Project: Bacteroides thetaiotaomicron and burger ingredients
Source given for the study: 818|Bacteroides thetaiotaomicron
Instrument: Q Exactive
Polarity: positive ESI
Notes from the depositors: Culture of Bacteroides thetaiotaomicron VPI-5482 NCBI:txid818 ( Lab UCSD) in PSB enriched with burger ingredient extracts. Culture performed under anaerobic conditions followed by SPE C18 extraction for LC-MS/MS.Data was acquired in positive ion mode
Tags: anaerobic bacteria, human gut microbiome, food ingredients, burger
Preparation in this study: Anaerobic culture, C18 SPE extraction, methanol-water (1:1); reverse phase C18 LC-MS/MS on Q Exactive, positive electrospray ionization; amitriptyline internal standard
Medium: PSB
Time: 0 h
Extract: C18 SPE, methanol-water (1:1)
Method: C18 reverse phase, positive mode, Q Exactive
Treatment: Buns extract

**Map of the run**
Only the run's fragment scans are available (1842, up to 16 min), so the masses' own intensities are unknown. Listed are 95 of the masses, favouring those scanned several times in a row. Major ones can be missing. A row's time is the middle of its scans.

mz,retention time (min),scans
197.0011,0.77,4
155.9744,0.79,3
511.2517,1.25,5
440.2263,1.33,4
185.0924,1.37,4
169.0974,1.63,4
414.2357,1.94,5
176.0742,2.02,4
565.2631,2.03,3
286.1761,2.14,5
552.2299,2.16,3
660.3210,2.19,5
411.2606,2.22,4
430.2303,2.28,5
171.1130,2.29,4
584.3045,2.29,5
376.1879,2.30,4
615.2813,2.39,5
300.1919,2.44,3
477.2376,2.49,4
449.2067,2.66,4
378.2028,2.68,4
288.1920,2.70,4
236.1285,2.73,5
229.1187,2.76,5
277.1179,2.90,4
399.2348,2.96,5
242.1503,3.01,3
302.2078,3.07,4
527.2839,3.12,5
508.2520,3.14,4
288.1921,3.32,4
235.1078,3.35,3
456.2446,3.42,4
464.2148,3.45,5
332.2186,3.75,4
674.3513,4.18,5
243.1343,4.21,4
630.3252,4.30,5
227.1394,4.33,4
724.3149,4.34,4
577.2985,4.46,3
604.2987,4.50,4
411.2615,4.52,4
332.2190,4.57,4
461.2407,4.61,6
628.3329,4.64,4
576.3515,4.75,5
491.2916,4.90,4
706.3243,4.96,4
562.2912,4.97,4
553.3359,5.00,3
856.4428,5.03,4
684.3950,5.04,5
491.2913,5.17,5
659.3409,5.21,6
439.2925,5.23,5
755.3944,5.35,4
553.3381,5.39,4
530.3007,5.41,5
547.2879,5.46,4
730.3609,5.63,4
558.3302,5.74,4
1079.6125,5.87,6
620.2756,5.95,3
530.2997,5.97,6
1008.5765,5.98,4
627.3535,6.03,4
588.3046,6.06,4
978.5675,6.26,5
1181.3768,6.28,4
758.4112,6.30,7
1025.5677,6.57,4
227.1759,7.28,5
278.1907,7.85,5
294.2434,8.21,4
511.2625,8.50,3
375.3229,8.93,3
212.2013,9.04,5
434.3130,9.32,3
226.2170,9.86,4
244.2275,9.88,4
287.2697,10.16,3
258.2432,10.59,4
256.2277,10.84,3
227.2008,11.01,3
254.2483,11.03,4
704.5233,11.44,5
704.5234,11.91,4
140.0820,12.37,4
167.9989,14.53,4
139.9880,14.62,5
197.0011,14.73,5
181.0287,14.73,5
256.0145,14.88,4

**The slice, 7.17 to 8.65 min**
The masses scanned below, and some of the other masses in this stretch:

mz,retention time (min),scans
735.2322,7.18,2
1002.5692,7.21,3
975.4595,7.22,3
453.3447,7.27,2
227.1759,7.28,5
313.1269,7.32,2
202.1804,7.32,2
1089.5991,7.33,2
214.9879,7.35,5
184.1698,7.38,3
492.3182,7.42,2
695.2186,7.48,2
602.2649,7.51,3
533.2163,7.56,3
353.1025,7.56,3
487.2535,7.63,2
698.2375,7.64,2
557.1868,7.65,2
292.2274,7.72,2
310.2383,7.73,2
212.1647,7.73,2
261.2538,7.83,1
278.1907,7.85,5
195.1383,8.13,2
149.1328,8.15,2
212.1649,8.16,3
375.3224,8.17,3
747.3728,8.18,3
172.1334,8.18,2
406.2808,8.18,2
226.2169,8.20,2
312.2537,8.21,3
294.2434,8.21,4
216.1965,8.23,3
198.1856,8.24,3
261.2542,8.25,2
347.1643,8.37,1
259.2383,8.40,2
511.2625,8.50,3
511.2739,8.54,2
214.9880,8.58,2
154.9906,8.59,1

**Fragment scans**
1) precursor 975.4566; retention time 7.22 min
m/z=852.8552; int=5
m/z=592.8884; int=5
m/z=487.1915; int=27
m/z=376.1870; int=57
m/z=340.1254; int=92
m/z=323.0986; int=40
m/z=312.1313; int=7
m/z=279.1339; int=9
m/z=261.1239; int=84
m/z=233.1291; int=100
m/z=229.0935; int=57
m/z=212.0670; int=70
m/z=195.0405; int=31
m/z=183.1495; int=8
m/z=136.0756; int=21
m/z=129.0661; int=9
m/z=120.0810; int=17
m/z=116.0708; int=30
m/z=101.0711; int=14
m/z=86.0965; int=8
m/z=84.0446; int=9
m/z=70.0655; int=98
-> Likely formula C47H62N10O13 ([M+H]+, ion C47H63N10O13+). Estimated probability 0.86. Class: Polypeptides.

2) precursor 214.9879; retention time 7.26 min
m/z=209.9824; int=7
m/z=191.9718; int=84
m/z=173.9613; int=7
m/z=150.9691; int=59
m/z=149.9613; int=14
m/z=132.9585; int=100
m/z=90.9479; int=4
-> Reads as inorganic or metal-containing ion. Estimated probability 0.80.

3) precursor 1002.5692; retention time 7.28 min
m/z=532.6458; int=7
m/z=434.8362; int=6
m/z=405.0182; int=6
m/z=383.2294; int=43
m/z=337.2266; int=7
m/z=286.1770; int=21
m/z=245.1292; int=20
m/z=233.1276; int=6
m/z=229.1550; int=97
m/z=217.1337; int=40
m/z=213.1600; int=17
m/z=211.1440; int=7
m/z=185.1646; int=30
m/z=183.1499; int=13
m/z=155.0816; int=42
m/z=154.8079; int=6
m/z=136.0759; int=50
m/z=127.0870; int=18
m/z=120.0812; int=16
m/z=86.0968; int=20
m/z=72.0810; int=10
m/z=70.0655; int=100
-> Fragments: 229.1550 C11H21N2O3+, 217.1337 C13H17N2O+, 185.1646 C10H21N2O+, 155.0816 C7H11N2O2+, 136.0759 C8H10NO+, 70.0655 C4H8N+. Likely formula C52H75N9O11 ([M+H]+, ion C52H76N9O11+). Estimated probability 0.78.

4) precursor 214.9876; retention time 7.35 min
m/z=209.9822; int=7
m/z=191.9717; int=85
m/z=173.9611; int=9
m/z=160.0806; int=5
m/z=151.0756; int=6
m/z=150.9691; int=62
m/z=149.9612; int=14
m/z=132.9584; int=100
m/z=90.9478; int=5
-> Reads as inorganic or metal-containing ion. Estimated probability 0.80.

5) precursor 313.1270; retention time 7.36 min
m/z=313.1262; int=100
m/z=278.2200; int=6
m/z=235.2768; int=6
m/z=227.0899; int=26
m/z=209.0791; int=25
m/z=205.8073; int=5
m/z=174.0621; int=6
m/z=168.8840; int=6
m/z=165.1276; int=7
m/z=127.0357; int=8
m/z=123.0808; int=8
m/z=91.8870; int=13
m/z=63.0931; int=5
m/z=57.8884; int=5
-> Likely formula C13H22O7 ([M+Na]+, ion C13H22NaO7+). A better scan would help confirm this. Estimated probability 0.87.
Chance of each structure for C13H22O7 [M+Na]+:
- COC(=O)CC(C)OC(=O)CC(C)OC(=O)CC(C)O 0.11
- not listed 0.89

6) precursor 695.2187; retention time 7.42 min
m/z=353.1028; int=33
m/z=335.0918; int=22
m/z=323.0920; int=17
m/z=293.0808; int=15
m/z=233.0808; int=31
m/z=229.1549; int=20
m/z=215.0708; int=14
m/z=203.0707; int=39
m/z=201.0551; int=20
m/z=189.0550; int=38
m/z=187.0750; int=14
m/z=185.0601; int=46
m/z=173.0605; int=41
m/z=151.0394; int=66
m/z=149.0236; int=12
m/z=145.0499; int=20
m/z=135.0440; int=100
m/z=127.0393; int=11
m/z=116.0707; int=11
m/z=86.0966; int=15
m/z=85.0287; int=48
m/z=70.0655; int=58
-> By mass alone: 145.0499 C6H9O4+, 127.0393 C6H7O3+, 86.0966 C5H12N+, 85.0287 C4H5O2+, 70.0655 C4H8N+. Often a marker: 86.0966 (leucine or isoleucine immonium), 70.0655 (proline immonium); isomers are possible. No confident formula. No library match.

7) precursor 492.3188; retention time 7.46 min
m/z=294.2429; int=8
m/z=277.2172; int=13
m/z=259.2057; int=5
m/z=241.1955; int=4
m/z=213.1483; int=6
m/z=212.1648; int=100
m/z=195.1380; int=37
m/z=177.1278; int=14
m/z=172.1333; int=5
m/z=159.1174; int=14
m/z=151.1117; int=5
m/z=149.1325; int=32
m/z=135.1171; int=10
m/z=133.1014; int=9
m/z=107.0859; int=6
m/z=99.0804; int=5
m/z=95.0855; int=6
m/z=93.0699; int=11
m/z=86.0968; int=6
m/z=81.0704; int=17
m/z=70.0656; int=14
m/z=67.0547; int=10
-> By mass alone: 159.1174 C12H15+, 149.1325 C11H17+, 93.0699 C7H9+, 81.0704 C6H9+, 70.0656 C4H8N+. Ranked ion formulas (unconfirmed): C24H46NO9+ 0.10. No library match.

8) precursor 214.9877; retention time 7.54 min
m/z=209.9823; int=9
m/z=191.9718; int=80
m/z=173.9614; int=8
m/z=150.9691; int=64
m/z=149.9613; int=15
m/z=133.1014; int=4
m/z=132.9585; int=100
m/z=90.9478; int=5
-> Reads as inorganic or metal-containing ion. Estimated probability 0.80.

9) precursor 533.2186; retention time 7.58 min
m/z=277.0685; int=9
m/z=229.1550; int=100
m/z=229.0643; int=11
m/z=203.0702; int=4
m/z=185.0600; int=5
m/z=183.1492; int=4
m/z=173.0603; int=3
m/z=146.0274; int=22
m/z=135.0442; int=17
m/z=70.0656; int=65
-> By mass alone: 70.0656 C4H8N+. Often a marker: 70.0656 (proline immonium); isomers are possible. No confident formula. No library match.

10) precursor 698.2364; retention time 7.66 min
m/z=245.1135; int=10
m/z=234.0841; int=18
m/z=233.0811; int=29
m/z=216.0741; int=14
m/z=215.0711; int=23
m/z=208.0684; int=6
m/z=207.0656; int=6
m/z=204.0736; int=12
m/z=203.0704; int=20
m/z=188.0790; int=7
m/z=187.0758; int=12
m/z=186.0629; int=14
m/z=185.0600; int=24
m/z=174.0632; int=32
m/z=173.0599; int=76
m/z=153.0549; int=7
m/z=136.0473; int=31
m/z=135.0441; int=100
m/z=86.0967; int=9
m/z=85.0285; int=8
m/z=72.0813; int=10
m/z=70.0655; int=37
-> By mass alone: 153.0549 C8H9O3+, 86.0967 C5H12N+, 85.0285 C4H5O2+, 72.0813 C4H10N+, 70.0655 C4H8N+. Often a marker: 70.0655 (proline immonium); isomers are possible. No confident formula. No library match.

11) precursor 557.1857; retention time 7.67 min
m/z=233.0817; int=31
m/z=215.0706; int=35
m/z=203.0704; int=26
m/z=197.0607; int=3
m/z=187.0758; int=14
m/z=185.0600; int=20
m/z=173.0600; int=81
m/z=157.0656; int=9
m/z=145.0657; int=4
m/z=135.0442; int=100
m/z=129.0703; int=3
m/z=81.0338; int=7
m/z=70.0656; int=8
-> Ion formula probably C25H33O14+. Estimated probability 0.84.

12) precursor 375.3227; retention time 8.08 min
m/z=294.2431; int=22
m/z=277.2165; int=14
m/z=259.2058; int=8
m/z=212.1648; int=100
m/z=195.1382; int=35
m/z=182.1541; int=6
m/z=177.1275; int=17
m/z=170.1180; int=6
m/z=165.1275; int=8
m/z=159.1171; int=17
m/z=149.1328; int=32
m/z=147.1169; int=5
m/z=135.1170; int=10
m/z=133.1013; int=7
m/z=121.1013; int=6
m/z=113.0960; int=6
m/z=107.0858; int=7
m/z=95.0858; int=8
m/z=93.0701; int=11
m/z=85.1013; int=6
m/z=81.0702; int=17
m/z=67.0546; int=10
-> By mass alone: 159.1171 C12H15+, 149.1328 C11H17+, 135.1170 C10H15+, 93.0701 C7H9+, 81.0702 C6H9+. Ranked ion formulas (unconfirmed): C20H43N2O4+ 0.19. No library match.

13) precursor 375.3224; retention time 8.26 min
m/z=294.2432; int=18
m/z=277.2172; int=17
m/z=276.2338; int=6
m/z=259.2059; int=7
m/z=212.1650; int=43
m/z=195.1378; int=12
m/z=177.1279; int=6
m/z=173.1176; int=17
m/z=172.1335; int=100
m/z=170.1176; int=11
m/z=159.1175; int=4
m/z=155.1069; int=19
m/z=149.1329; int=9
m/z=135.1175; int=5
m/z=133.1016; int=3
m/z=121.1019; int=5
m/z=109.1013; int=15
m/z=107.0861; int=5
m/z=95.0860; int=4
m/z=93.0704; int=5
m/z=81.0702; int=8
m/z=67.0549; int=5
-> By mass alone: 173.1176 C9H17O3+, 172.1335 C9H18NO2+, 170.1176 C9H16NO2+, 155.1069 C9H15O2+, 109.1013 C8H13+. Ranked ion formulas (unconfirmed): C20H43N2O4+ 0.37. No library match.

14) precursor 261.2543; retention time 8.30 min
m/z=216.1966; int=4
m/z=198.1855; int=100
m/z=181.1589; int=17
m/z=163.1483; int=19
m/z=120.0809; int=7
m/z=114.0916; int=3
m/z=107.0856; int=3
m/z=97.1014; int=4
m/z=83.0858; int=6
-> Peaks explained: 198.1855 C12H24NO+, 83.0858 C6H11+. Ion formula probably C14H33N2O2+. Estimated probability 0.69.

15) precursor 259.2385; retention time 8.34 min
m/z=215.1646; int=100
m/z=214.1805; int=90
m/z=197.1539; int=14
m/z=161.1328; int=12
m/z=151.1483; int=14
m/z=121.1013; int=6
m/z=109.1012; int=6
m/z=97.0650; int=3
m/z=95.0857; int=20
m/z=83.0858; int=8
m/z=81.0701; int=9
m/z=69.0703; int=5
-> Precursor loses C2H7N to 214.1805. Ion formula probably C14H31N2O2+. The call may need more than this one scan. Much of the strong signal is not assigned to this ion.

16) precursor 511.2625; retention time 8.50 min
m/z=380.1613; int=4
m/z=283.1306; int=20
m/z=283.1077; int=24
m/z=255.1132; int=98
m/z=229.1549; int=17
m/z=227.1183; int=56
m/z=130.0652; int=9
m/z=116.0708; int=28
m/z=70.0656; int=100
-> By mass alone: 130.0652 C9H8N+, 116.0708 C5H10NO2+, 70.0656 C4H8N+. Often a marker: 70.0656 (proline immonium); isomers are possible. Ranked ion formulas (unconfirmed): C29H39N2O4S+ 0.09. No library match.

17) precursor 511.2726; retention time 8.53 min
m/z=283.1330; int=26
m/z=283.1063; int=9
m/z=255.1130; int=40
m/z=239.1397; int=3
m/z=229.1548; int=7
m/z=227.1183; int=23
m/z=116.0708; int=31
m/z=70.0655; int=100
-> By mass alone: 116.0708 C5H10NO2+, 70.0655 C4H8N+. Often a marker: 70.0655 (proline immonium); isomers are possible. No confident formula. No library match.

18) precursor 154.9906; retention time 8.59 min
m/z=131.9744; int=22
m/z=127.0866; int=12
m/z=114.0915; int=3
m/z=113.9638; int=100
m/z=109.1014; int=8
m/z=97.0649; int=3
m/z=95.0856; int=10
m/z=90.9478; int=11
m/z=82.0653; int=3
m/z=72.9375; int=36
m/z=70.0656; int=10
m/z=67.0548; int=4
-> Reads as iron adduct ion (FeC4H7N2O+). Estimated probability 0.95.

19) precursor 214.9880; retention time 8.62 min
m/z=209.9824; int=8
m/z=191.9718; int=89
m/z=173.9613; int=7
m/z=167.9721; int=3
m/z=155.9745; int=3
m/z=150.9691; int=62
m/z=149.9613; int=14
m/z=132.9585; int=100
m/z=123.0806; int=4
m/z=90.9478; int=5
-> Reads as inorganic or metal-containing ion. Estimated probability 0.80.

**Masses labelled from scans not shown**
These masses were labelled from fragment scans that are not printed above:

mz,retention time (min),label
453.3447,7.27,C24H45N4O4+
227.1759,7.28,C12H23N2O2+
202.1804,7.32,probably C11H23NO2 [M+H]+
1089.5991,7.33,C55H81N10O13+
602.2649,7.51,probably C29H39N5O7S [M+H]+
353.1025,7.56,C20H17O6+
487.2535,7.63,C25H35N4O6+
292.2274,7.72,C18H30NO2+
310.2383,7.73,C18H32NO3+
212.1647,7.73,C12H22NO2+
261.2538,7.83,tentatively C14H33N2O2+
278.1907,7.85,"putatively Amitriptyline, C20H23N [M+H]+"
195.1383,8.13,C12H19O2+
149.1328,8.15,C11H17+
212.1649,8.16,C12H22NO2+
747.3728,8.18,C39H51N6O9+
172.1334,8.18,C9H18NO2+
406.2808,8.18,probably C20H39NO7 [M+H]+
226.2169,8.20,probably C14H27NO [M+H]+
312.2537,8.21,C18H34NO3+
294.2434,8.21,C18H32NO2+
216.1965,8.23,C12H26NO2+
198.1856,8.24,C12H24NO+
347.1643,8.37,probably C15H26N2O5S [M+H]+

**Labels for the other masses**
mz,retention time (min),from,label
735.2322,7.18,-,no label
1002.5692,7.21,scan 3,probably C52H75N9O11 [M+H]+
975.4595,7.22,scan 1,probably C47H62N10O13 [M+H]+
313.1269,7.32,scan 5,probably C13H22O7 [M+Na]+
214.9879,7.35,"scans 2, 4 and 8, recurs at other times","probably an inorganic or metal-containing ion (perhaps background, or a peak's tail)"
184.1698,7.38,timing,probably [M+H-H2O]+ of the molecule that gives 202.1804 (C11H23NO2)
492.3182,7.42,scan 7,no label
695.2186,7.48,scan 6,no label
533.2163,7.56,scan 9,no label
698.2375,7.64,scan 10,no label
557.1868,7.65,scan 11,tentatively C25H33O14+
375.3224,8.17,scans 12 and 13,no label
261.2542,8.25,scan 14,tentatively C14H33N2O2+
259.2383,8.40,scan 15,tentatively C14H31N2O2+ (the spectrum may be mixed)
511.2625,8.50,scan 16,no label
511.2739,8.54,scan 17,no label
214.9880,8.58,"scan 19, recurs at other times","probably an inorganic or metal-containing ion (perhaps background, or a peak's tail)"
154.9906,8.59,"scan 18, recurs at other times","probably an iron adduct ion (perhaps background, or a peak's tail)"

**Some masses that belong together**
- At 7.32 min, 2 masses probably come from one molecule, C11H23NO2: 202.1804 [M+H]+ and 184.1698 [M+H-H2O]+.